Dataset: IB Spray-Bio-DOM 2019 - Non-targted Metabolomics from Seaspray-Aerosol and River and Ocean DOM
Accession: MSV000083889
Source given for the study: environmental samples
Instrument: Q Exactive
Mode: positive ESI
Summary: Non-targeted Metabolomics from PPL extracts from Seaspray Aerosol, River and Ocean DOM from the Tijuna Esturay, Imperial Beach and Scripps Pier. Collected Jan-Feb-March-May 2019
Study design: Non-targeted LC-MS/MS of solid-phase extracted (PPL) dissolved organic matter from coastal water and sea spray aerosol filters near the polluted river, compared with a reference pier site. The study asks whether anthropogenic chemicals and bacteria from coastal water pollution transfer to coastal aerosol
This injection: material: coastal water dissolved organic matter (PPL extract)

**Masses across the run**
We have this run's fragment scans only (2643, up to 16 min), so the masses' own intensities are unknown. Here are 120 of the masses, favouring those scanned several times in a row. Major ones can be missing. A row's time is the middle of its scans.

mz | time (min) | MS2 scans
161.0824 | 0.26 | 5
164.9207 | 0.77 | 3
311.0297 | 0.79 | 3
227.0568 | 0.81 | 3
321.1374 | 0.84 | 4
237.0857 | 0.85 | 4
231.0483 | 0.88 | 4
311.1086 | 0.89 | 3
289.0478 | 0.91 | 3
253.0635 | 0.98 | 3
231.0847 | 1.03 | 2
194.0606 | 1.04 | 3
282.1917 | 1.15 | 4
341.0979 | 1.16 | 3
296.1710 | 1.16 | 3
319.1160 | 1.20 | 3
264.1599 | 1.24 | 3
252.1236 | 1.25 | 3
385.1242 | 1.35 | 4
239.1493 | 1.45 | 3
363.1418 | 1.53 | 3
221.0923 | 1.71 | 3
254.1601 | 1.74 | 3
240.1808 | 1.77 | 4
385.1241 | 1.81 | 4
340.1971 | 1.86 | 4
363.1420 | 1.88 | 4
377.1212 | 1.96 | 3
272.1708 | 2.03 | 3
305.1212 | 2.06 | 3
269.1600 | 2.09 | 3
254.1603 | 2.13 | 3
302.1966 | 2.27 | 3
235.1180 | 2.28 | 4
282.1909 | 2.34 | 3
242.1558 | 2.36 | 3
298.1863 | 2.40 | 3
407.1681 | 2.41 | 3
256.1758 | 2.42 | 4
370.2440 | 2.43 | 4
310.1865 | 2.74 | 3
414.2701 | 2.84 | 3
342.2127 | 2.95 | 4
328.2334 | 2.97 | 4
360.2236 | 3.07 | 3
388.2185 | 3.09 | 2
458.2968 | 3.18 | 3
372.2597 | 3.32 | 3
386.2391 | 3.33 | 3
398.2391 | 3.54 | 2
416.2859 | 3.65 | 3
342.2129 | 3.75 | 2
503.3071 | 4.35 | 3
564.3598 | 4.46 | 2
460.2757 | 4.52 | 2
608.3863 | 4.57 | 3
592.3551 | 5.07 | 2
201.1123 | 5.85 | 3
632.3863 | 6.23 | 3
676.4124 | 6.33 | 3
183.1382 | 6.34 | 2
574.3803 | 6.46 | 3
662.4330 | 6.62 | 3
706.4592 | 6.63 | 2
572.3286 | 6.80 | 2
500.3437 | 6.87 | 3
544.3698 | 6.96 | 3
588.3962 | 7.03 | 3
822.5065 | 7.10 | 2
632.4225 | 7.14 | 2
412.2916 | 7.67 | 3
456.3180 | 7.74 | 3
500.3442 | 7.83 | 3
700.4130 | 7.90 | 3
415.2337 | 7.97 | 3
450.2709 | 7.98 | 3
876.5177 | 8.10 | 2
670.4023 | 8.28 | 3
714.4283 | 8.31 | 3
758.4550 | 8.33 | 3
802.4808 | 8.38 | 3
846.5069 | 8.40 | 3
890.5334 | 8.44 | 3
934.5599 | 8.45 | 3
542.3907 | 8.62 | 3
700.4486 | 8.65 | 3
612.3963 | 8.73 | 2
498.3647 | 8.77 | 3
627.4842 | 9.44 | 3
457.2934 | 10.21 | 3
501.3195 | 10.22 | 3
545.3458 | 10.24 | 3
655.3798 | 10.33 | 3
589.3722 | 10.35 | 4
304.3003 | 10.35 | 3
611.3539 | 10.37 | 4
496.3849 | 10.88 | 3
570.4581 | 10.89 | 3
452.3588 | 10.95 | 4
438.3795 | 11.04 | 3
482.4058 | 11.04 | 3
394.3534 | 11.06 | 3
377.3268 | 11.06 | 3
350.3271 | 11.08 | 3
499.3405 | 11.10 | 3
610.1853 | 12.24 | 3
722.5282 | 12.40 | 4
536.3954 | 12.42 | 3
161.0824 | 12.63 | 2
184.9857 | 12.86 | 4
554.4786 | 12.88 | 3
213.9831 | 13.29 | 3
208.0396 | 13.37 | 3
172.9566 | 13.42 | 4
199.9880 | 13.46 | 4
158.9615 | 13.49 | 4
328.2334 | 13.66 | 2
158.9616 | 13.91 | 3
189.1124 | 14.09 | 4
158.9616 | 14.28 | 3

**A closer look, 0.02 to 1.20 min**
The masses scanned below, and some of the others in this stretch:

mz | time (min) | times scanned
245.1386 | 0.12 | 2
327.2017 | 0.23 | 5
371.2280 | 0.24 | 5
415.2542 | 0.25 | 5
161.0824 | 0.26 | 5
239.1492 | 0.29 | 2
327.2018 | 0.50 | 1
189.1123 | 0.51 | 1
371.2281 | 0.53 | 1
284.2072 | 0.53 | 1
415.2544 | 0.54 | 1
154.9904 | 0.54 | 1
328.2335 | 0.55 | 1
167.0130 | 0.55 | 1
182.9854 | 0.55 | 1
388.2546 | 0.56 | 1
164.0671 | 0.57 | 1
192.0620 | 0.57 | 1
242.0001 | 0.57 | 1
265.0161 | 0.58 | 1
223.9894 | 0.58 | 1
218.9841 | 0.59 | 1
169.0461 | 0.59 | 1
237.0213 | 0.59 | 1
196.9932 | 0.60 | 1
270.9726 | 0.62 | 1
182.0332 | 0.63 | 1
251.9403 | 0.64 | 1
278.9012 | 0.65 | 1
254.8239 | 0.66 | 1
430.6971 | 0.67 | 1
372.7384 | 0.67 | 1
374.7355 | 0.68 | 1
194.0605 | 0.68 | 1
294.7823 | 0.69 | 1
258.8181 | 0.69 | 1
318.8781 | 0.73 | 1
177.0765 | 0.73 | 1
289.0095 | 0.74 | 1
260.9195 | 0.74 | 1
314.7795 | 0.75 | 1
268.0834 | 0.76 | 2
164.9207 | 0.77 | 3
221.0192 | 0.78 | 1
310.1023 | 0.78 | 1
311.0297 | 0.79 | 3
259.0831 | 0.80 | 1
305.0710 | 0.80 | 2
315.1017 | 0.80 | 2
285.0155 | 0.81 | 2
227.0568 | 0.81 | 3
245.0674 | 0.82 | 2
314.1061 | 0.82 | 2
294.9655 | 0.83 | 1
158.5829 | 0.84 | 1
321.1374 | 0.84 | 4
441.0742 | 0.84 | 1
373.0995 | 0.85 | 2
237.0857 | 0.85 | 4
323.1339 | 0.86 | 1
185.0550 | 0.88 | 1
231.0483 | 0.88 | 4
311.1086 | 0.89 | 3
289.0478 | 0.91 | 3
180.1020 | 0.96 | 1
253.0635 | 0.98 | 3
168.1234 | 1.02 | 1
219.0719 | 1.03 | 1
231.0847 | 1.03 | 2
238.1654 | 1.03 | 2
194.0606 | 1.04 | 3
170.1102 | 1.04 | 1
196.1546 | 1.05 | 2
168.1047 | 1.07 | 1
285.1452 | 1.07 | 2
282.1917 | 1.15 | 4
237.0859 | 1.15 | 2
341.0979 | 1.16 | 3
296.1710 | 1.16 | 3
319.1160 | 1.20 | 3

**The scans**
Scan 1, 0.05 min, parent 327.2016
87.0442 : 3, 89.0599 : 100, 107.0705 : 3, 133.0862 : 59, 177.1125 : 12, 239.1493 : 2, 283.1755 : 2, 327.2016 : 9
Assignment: C14H30O8, seen as [M+H]+; assigned to heptaethylene glycol, OCCOCCOCCOCCOCCOCCOCCO. Class: Organooxygen compounds.
Structure candidates for C14H30O8 [M+H]+, most likely first:
98% heptaethylene glycol, OCCOCCOCCOCCOCCOCCOCCO
2% other

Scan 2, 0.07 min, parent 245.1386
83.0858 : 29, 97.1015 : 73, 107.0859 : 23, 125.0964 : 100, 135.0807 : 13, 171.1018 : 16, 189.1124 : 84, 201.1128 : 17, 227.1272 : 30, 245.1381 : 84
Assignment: Fragment formulas: 189.1124 C9H17O4+, 125.0964 C8H13O+, 97.1015 C7H13+. The ion is C12H21O5+.

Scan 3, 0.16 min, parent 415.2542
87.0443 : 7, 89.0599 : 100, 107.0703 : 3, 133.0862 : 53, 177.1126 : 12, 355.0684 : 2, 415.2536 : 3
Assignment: Fragment formulas: 89.0599 C4H9O2+, 87.0443 C4H7O2+. Nonaethylene glycol, OCCOCCOCCOCCOCCOCCOCCOCCOCCO or a close isomer (C18H38O10, [M+H]+). Class: Organooxygen compounds.
Structure candidates for C18H38O10 [M+H]+, most likely first:
46% Nonaethylene glycol, OCCOCCOCCOCCOCCOCCOCCOCCOCCO
54% other

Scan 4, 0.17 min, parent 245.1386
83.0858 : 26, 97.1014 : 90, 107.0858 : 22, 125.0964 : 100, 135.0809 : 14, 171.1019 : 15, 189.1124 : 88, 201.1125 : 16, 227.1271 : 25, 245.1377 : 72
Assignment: Peaks explained: 189.1124 C9H17O4+, 125.0964 C8H13O+, 97.1014 C7H13+, 83.0858 C6H11+. The ion is C12H21O5+.

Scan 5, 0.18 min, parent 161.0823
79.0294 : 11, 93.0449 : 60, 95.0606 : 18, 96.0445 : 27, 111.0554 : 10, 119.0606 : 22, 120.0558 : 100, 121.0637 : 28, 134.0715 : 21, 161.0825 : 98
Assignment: Assigned product ions: 134.0715 C7H8N3+, 120.0558 C6H6N3+, 119.0606 C7H7N2+, 95.0606 C5H7N2+, 93.0449 C5H5N2+, 79.0294 C4H3N2+. The ion is C8H9N4+.

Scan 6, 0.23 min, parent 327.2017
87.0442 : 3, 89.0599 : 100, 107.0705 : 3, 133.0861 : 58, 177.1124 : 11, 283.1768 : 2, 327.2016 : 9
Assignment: C14H30O8, seen as [M+H]+; assigned to heptaethylene glycol, OCCOCCOCCOCCOCCOCCOCCO.
Structure candidates for C14H30O8 [M+H]+, most likely first:
98% heptaethylene glycol, OCCOCCOCCOCCOCCOCCOCCO
2% other

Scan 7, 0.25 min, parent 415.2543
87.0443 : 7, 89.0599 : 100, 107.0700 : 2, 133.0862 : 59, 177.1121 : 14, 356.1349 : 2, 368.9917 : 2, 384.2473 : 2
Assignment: Nonaethylene glycol, OCCOCCOCCOCCOCCOCCOCCOCCOCCO or a close isomer (C18H38O10, [M+H]+).
Structure candidates for C18H38O10 [M+H]+, most likely first:
46% Nonaethylene glycol, OCCOCCOCCOCCOCCOCCOCCOCCOCCO
54% other

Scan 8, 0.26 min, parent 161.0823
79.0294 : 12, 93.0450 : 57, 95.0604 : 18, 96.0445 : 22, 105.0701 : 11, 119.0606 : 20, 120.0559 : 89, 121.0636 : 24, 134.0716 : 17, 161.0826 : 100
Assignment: The ion is C8H9N4+.

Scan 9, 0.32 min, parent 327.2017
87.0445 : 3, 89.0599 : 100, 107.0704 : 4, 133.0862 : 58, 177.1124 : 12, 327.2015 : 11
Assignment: C14H30O8, seen as [M+H]+; assigned to heptaethylene glycol, OCCOCCOCCOCCOCCOCCOCCO. Class: Organooxygen compounds.
Structure candidates for C14H30O8 [M+H]+, most likely first:
98% heptaethylene glycol, OCCOCCOCCOCCOCCOCCOCCO
2% other

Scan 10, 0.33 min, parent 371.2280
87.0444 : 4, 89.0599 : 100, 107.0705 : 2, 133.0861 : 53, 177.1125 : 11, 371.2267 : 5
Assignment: Tentatively Octaethylene glycol, OCCOCCOCCOCCOCCOCCOCCOCCO (C16H34O9, [M+H]+). Class: Organooxygen compounds.
Structure candidates for C16H34O9 [M+H]+, most likely first:
70% Octaethylene glycol, OCCOCCOCCOCCOCCOCCOCCOCCO
30% other

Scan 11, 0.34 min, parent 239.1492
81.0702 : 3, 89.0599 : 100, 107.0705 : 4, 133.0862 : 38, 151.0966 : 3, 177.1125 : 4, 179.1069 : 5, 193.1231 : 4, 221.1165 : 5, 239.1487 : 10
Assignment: Assigned ions: 107.0705 C4H11O3+, 89.0599 C4H9O2+. Tentatively pentaethylene glycol, OCCOCCOCCOCCOCCO (C10H22O6, [M+H]+). Class: Organooxygen compounds.
Structure candidates for C10H22O6 [M+H]+, most likely first:
66% pentaethylene glycol, OCCOCCOCCOCCOCCO
34% other

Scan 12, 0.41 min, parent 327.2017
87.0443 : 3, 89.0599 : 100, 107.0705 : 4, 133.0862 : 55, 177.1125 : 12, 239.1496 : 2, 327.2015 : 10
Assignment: C14H30O8, seen as [M+H]+; assigned to heptaethylene glycol, OCCOCCOCCOCCOCCOCCOCCO. Class: Organooxygen compounds.
Structure candidates for C14H30O8 [M+H]+, most likely first:
98% heptaethylene glycol, OCCOCCOCCOCCOCCOCCOCCO
2% other

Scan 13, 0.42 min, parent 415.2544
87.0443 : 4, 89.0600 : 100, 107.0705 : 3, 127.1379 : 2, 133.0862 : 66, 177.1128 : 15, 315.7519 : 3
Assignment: Nonaethylene glycol, OCCOCCOCCOCCOCCOCCOCCOCCOCCO or a close isomer (C18H38O10, [M+H]+). Class: Organooxygen compounds.
Structure candidates for C18H38O10 [M+H]+, most likely first:
46% Nonaethylene glycol, OCCOCCOCCOCCOCCOCCOCCOCCOCCO
54% other

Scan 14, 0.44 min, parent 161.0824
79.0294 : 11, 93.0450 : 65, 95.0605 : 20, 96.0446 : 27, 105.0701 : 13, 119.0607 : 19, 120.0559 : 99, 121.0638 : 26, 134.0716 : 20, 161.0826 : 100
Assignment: Peaks explained: 134.0716 C7H8N3+, 120.0559 C6H6N3+, 95.0605 C5H7N2+, 93.0450 C5H5N2+. The ion is C8H9N4+.

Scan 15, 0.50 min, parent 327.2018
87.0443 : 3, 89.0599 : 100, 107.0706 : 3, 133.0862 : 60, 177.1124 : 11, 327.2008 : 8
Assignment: The ion is C14H31O8+. Class: Organooxygen compounds.

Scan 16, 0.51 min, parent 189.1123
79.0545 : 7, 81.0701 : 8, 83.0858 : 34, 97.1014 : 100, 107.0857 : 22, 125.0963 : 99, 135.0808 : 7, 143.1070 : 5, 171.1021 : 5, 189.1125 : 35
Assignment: Fragment formulas: 125.0963 C8H13O+, 107.0857 C8H11+, 97.1014 C7H13+, 83.0858 C6H11+, 81.0701 C6H9+, 79.0545 C6H7+. Ion C9H17O4+, likely [M+H]+ of C9H16O4; structure open. Class: Fatty Acyls.
Structure candidates for C9H16O4 [M+H]+, most likely first:
25% Azelaic acid, O=C(O)CCCCCCCC(=O)O
3% 3-ethylheptanedioic acid, CCC(CCCC(=O)O)CC(=O)O
3% 3,4-dimethylheptanedioic acid, CC(CCC(=O)O)C(C)CC(=O)O
69% other

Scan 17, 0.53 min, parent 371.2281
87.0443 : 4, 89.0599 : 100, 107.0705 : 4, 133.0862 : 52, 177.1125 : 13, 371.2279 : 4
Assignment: Assigned product ions: 89.0599 C4H9O2+, 87.0443 C4H7O2+. The ion is C16H35O9+. Class: Organooxygen compounds.

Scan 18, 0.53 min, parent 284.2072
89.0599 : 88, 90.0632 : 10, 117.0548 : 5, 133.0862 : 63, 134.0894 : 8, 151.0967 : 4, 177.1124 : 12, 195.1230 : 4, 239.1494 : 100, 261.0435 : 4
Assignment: Neutral losses: C2H7N to 239.1494. Fragments: 239.1494 C10H23O6+, 89.0599 C4H9O2+. Tentatively 3,6,9,12,15-Pentaoxaheptadecan-1-ol, CCOCCOCCOCCOCCOCCO (C12H26O6, [M+NH4]+). Class: Organooxygen compounds.
Structure candidates for C12H26O6 [M+NH4]+, most likely first:
55% 3,6,9,12,15-Pentaoxaheptadecan-1-ol, CCOCCOCCOCCOCCOCCO
45% other

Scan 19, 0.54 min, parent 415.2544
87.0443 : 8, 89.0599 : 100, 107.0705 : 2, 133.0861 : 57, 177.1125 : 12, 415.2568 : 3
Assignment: Fragment formulas: 89.0599 C4H9O2+, 87.0443 C4H7O2+. Nonaethylene glycol, OCCOCCOCCOCCOCCOCCOCCOCCOCCO or a close isomer (C18H38O10, [M+H]+). Class: Organooxygen compounds.
Structure candidates for C18H38O10 [M+H]+, most likely first:
46% Nonaethylene glycol, OCCOCCOCCOCCOCCOCCOCCOCCOCCO
54% other

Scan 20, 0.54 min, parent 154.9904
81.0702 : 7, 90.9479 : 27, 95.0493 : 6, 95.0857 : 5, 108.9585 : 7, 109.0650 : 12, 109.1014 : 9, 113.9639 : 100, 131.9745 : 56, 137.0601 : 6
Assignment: Reads as iron adduct ion (FeC4H7N2O+).

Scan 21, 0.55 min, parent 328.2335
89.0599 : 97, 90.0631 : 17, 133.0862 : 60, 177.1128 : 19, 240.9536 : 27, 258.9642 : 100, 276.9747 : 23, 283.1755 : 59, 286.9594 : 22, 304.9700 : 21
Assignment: Neutral losses: C2H7N to 283.1755. Tentative composition C14H34NO7+. Class: Organooxygen compounds. A better scan would help confirm this.

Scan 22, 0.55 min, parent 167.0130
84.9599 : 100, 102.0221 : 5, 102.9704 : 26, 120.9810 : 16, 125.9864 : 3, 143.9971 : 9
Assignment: Reads as inorganic or metal-containing ion.

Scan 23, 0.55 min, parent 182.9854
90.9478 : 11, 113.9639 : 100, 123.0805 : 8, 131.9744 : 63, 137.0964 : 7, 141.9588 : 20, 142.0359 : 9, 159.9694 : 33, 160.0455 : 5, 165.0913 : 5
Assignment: Reads as iron adduct ion (FeC5H7N2O2+). A better scan would help confirm this.

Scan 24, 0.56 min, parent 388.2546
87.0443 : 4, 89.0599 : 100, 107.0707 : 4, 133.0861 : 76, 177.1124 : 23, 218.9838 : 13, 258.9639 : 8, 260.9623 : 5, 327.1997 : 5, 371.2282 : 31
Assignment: Assigned product ions: 371.2282 C16H35O9+, 89.0599 C4H9O2+. Octaethylene glycol, OCCOCCOCCOCCOCCOCCOCCOCCO or a close isomer (C16H34O9, [M+NH4]+).
Structure candidates for C16H34O9 [M+NH4]+, most likely first:
45% Octaethylene glycol, OCCOCCOCCOCCOCCOCCOCCOCCO
55% other

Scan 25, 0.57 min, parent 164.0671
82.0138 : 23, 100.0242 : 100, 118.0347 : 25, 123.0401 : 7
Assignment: Reads as magnesium adduct ion (MgC6H10N3O+).

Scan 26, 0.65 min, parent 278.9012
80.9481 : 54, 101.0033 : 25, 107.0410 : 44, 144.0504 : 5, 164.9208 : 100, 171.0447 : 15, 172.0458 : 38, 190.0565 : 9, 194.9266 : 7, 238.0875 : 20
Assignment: Reads as inorganic or metal-containing ion. A better scan would help confirm this.

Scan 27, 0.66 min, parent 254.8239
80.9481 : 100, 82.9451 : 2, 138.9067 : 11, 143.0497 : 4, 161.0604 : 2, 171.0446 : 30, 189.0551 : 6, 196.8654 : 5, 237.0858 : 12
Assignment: Reads as salt cluster ion (Cl4Na5+).

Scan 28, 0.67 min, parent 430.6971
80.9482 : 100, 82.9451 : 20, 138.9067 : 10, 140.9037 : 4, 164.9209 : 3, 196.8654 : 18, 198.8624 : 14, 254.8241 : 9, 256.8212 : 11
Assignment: Reads as inorganic or metal-containing ion.

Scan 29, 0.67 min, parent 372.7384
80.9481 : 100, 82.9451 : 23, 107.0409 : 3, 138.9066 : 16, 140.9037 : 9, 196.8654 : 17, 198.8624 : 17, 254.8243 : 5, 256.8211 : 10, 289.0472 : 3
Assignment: Reads as inorganic or metal-containing ion.

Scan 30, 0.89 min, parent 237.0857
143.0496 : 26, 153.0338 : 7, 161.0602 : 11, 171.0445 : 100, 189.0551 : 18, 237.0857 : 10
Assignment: Reads as calcium adduct ion (CaC11H19NS+).

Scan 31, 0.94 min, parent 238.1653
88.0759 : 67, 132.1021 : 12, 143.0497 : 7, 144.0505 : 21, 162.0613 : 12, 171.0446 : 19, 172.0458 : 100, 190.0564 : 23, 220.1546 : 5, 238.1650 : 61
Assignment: The ion is C10H24NO5+. A better scan would help confirm this. Much of the strong signal is not assigned to this ion.

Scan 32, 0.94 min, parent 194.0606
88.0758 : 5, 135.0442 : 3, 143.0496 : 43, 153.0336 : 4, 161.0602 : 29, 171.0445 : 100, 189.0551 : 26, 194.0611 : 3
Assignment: Reads as calcium adduct ion (CaC7H12N3O+).

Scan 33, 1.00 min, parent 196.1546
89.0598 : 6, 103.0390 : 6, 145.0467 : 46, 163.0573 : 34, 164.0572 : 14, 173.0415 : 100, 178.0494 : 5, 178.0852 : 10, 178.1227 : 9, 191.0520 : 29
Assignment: Tentative composition C8H22NO4+. This ion alone may not settle the call. Much of the strong signal is not assigned to this ion.

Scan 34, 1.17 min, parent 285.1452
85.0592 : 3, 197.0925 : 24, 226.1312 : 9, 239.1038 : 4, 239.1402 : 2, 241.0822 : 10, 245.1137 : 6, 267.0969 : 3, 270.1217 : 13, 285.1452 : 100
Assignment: Fragment formulas: 241.0822 C10H13N2O5+, 197.0925 C9H13N2O3+. C13H20N2O5, seen as [M+H]+; assigned to Palythene, CC=CNC1=C(OC)C(=NCC(=O)O)CC(O)(CO)C1. Class: Carboxylic acids and derivatives.
Structure candidates for C13H20N2O5 [M+H]+, most likely first:
93% Palythene, CC=CNC1=C(OC)C(=NCC(=O)O)CC(O)(CO)C1
7% other

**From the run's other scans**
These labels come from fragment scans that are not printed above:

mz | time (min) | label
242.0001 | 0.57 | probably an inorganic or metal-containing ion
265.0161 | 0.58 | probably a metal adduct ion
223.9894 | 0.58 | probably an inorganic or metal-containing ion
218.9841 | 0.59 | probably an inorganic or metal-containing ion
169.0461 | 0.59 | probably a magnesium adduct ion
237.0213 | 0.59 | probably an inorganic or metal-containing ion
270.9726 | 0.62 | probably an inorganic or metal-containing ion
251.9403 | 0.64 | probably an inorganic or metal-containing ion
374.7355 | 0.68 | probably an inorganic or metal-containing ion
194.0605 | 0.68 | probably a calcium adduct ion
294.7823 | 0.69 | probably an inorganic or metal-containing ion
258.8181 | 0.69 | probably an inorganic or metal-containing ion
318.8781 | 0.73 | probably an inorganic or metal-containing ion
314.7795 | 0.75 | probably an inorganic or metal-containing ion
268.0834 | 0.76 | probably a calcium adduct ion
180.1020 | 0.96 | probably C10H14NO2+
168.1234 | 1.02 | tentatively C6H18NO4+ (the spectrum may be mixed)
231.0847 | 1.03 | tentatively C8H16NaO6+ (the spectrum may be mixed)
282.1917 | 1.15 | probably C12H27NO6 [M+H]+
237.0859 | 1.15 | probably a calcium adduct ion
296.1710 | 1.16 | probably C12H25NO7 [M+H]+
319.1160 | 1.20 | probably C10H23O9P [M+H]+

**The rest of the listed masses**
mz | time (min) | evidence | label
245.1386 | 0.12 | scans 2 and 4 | C12H21O5+
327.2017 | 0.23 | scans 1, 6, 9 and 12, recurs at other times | heptaethylene glycol, C14H30O8 [M+H]+, usually a lab contaminant (perhaps background, or a peak's tail)
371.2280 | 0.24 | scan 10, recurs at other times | tentatively Octaethylene glycol, C16H34O9 [M+H]+, usually a lab contaminant (perhaps background, or a peak's tail)
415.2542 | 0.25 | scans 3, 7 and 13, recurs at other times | Nonaethylene glycol or an isomer, C18H38O10 [M+H]+, usually a lab contaminant (perhaps background, or a peak's tail)
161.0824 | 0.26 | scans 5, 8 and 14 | C8H9N4+
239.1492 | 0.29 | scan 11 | tentatively pentaethylene glycol, C10H22O6 [M+H]+, usually a lab contaminant
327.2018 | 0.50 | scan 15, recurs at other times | C14H31O8+ (perhaps background, or a peak's tail)
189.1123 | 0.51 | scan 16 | probably C9H16O4 [M+H]+
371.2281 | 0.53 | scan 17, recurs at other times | C16H35O9+ (perhaps background, or a peak's tail)
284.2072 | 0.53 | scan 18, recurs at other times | tentatively 3,6,9,12,15-Pentaoxaheptadecan-1-ol, C12H26O6 [M+NH4]+, usually a lab contaminant (perhaps background, or a peak's tail)
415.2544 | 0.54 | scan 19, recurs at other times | Nonaethylene glycol or an isomer, C18H38O10 [M+H]+, usually a lab contaminant (perhaps background, or a peak's tail)
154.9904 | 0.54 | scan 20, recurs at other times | probably an iron adduct ion (perhaps background, or a peak's tail)
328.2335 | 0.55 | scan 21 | tentatively C14H34NO7+
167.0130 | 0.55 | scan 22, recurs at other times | probably an inorganic or metal-containing ion (perhaps background, or a peak's tail)
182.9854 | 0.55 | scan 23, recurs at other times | probably an iron adduct ion (perhaps background, or a peak's tail)
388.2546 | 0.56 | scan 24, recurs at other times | Octaethylene glycol or an isomer, C16H34O9 [M+NH4]+, usually a lab contaminant (perhaps background, or a peak's tail)
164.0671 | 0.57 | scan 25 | probably a magnesium adduct ion
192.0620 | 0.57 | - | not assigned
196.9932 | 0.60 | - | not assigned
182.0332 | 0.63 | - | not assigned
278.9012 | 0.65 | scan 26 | probably an inorganic or metal-containing ion
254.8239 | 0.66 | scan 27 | probably a salt cluster ion
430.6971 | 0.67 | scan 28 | probably an inorganic or metal-containing ion
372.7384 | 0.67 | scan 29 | probably an inorganic or metal-containing ion
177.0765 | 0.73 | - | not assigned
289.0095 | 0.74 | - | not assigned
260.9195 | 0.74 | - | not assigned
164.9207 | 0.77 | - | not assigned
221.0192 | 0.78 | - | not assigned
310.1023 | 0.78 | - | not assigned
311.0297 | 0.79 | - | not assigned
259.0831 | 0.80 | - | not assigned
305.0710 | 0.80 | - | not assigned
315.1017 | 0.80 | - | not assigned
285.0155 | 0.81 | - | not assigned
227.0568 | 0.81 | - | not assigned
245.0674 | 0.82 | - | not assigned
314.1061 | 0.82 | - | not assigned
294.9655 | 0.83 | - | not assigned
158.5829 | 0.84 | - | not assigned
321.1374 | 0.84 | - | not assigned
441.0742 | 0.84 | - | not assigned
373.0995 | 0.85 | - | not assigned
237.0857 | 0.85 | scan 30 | probably a calcium adduct ion
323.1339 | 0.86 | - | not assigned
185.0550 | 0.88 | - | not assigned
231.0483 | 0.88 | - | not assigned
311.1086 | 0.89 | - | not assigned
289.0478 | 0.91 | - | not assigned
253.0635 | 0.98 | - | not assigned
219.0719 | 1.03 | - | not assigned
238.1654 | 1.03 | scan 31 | probably C10H24NO5+ (the spectrum may be mixed)
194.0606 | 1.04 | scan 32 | probably a calcium adduct ion
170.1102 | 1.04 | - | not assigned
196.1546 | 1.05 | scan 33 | tentatively C8H22NO4+ (the spectrum may be mixed)
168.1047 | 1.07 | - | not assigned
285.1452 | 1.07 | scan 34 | Palythene, C13H20N2O5 [M+H]+
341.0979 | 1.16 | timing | probably [M+Na]+ of the molecule that gives 319.1160 (C10H23O9P)

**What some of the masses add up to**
- At 1.20 min, 2 masses probably come from one molecule, C10H23O9P: 319.1160 [M+H]+ and 341.0979 [M+Na]+.